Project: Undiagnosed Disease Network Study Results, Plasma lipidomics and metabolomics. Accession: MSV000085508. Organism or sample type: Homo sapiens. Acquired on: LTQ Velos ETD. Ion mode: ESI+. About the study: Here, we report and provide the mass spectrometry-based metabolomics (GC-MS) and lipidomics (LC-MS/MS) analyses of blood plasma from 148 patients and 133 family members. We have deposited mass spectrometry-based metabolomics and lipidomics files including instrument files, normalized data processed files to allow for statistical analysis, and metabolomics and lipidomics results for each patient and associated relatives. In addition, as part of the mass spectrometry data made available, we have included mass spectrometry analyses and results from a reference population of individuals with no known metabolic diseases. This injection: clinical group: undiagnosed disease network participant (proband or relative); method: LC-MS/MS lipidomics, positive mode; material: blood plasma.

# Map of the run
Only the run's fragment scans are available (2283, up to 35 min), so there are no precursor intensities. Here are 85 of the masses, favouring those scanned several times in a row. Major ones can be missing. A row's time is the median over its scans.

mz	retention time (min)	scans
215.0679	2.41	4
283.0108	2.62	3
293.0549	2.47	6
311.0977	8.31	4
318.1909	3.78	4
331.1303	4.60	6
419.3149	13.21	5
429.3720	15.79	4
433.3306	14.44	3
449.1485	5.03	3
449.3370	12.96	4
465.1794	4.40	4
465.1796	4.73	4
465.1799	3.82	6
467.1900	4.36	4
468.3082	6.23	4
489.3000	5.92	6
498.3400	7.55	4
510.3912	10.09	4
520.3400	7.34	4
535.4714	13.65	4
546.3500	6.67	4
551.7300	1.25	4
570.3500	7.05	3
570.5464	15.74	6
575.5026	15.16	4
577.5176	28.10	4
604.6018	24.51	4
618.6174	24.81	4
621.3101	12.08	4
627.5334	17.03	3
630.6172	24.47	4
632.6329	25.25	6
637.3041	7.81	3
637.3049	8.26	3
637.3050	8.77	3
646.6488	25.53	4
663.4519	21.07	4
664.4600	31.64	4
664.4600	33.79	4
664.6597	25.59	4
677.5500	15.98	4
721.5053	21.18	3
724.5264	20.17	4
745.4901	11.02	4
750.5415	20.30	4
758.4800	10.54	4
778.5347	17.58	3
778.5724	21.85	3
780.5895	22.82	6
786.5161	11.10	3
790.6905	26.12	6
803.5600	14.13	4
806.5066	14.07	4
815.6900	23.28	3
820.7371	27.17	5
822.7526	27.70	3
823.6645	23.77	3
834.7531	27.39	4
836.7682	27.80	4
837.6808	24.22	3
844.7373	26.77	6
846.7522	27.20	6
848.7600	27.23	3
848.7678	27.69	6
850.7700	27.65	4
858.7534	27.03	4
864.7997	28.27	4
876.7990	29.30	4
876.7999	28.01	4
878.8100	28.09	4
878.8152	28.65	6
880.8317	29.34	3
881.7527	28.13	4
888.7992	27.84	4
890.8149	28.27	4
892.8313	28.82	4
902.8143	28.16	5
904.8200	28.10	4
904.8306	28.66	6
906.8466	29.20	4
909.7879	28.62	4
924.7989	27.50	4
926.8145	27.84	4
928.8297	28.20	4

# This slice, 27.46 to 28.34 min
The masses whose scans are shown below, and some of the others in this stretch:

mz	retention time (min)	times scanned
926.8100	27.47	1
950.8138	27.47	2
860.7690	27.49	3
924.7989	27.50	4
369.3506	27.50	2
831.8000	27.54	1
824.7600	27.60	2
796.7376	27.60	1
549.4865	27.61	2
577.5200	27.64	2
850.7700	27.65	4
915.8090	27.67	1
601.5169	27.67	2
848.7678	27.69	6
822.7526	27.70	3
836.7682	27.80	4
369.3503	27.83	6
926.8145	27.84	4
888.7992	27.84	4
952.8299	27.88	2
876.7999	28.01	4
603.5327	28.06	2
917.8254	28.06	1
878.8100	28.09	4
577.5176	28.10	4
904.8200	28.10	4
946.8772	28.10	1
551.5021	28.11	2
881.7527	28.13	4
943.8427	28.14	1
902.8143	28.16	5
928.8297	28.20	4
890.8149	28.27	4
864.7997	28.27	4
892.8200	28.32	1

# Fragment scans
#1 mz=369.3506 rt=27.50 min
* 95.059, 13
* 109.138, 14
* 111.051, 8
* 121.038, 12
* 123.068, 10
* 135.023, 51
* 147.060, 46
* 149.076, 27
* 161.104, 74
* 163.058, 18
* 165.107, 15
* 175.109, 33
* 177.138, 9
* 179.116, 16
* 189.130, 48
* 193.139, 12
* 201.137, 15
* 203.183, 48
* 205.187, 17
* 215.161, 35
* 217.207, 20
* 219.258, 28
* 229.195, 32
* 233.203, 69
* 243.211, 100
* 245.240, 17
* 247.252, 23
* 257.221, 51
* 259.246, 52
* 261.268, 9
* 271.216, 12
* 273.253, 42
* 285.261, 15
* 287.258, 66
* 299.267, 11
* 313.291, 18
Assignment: Tentative composition C27H45+. Much of the strong signal is not assigned to this ion.

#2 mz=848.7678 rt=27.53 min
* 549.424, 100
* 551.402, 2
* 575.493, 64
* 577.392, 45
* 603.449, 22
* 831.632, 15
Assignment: Tentative composition C53H102NO6+. A better scan would help confirm this. Much of the strong signal is not assigned to this ion.

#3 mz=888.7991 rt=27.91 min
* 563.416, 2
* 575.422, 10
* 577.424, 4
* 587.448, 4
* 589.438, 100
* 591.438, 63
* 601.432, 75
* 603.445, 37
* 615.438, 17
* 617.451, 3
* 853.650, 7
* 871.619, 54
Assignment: The ion is C56H106NO6+. A better scan would help confirm this. Much of the strong signal is not assigned to this ion.

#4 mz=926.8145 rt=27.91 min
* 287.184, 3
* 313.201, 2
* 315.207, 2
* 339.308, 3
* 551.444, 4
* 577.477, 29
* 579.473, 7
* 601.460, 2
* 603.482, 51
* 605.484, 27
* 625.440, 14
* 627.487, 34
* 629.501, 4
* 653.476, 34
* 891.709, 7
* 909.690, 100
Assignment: Tentative composition C59H108NO6+. Much of the strong signal is not assigned to this ion.

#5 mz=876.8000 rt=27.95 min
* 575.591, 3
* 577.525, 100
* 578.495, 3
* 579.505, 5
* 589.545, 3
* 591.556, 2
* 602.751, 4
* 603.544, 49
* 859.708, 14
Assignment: The ion is C55H106NO6+. A better scan would help confirm this.

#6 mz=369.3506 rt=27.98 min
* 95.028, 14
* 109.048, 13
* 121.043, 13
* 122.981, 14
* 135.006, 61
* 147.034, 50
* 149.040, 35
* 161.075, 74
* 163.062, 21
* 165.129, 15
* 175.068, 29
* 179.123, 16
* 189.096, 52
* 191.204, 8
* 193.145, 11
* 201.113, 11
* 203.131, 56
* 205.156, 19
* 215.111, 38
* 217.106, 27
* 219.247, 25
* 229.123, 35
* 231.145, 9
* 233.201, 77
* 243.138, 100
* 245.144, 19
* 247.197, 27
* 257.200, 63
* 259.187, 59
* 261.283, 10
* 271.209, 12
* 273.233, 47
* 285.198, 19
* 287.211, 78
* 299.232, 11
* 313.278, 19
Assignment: The ion is C27H45+. A better scan would help confirm this. Much of the strong signal is not assigned to this ion.

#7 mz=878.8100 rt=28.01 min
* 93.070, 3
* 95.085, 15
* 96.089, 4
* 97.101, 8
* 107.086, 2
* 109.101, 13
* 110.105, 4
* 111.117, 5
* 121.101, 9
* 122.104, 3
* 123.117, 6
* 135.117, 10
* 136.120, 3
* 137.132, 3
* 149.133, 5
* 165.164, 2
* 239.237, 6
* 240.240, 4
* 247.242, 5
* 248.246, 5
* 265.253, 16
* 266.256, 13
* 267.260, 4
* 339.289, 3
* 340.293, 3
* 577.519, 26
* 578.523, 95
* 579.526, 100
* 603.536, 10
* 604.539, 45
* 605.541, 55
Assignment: Tentative composition C55H106NO6+. The selected precursor is its M+2 isotope peak.

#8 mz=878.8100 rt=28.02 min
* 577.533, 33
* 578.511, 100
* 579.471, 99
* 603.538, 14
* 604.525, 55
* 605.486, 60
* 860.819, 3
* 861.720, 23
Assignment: Tentative composition C55H106NO6+. The selected precursor is its M+2 isotope peak.

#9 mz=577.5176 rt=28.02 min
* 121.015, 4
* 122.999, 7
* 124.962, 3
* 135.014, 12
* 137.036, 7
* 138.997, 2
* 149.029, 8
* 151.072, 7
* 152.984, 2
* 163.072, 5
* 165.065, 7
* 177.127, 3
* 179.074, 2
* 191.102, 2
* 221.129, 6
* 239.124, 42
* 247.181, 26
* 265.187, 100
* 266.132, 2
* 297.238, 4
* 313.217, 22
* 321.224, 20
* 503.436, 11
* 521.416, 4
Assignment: The ion is C37H69O4+. A better scan would help confirm this. Much of the strong signal is not assigned to this ion.

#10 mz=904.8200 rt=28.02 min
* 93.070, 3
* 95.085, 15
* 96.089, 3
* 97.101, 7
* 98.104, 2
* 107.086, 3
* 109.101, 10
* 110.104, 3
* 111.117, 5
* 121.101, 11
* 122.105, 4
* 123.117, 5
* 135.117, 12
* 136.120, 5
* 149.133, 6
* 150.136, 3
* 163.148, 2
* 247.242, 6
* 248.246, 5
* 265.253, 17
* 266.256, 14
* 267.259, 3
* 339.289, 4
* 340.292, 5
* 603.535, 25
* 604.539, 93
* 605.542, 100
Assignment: Tentative composition C57H108NO6+. The selected precursor is its M+2 isotope peak.

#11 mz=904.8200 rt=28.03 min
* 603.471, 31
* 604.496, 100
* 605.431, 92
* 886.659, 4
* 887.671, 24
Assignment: Tentative composition C57H108NO6+. The selected precursor is its M+2 isotope peak.

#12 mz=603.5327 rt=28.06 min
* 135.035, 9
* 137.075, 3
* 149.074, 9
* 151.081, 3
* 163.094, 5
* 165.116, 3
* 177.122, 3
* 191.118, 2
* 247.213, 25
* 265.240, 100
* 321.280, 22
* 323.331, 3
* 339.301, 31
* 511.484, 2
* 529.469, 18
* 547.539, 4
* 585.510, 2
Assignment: The ion is C39H71O4+. A better scan would help confirm this. Much of the strong signal is not assigned to this ion.

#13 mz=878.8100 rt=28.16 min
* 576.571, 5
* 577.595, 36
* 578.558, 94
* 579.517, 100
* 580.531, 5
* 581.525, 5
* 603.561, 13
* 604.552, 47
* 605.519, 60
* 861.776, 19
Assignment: Tentative composition C55H106NO6+. The selected precursor is its M+2 isotope peak.

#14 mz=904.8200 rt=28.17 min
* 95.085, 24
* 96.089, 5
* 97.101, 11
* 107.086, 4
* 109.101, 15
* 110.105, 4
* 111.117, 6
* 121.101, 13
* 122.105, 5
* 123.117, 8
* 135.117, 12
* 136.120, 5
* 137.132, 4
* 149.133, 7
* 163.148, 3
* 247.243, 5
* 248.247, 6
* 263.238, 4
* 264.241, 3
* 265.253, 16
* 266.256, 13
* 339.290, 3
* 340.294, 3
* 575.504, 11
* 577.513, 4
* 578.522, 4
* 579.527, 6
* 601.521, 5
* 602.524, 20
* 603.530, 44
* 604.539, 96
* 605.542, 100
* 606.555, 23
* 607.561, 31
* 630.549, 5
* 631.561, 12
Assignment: Tentative composition C57H108NO6+. The selected precursor is its M+2 isotope peak.

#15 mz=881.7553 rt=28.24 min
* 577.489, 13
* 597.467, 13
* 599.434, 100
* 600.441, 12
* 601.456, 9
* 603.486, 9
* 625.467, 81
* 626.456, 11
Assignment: The ion is C55H102NaO6+. A better scan would help confirm this.

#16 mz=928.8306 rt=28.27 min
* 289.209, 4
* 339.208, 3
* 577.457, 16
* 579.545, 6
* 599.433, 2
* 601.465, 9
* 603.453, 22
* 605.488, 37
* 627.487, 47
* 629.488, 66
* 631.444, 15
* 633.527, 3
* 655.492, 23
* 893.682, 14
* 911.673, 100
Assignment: The ion is C59H110NO6+. A better scan would help confirm this. Much of the strong signal is not assigned to this ion.

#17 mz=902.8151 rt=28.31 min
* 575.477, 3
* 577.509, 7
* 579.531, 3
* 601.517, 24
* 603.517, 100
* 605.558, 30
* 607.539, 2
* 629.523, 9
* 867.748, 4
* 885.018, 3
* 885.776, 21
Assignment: The ion is C57H108NO6+.

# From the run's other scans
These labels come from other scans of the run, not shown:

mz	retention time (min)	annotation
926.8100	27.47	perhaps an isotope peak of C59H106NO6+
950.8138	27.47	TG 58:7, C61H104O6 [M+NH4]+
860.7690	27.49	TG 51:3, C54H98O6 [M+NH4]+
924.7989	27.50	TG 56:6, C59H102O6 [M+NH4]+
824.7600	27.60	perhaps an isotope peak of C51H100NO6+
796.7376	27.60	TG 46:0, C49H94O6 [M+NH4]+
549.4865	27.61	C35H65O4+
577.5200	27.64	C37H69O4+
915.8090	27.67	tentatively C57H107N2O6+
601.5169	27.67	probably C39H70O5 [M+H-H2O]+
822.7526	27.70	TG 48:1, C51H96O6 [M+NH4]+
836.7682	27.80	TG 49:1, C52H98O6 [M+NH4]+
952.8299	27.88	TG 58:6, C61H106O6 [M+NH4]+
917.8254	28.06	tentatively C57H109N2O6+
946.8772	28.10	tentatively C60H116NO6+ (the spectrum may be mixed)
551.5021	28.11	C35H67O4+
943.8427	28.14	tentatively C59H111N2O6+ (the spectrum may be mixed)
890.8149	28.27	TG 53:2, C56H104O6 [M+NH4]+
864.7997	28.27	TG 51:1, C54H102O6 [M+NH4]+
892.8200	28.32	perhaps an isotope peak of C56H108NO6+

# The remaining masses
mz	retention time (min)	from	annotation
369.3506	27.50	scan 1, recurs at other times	tentatively C27H45+ (the spectrum may be mixed) (perhaps background, or a peak's tail)
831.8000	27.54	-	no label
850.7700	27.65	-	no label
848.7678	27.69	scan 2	tentatively C53H102NO6+ (the spectrum may be mixed)
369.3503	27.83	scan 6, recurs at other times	probably C27H45+ (the spectrum may be mixed) (perhaps background, or a peak's tail)
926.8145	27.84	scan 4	tentatively C59H108NO6+ (the spectrum may be mixed)
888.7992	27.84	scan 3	probably C56H106NO6+ (the spectrum may be mixed)
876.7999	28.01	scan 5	probably C55H106NO6+
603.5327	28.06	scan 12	probably C39H71O4+ (the spectrum may be mixed)
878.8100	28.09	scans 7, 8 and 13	perhaps an isotope peak of C55H106NO6+
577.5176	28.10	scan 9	probably C37H69O4+ (the spectrum may be mixed)
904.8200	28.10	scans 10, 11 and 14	perhaps an isotope peak of C57H108NO6+
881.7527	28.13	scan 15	probably C55H102NaO6+
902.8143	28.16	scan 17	probably C57H108NO6+
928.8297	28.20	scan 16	probably C59H110NO6+ (the spectrum may be mixed)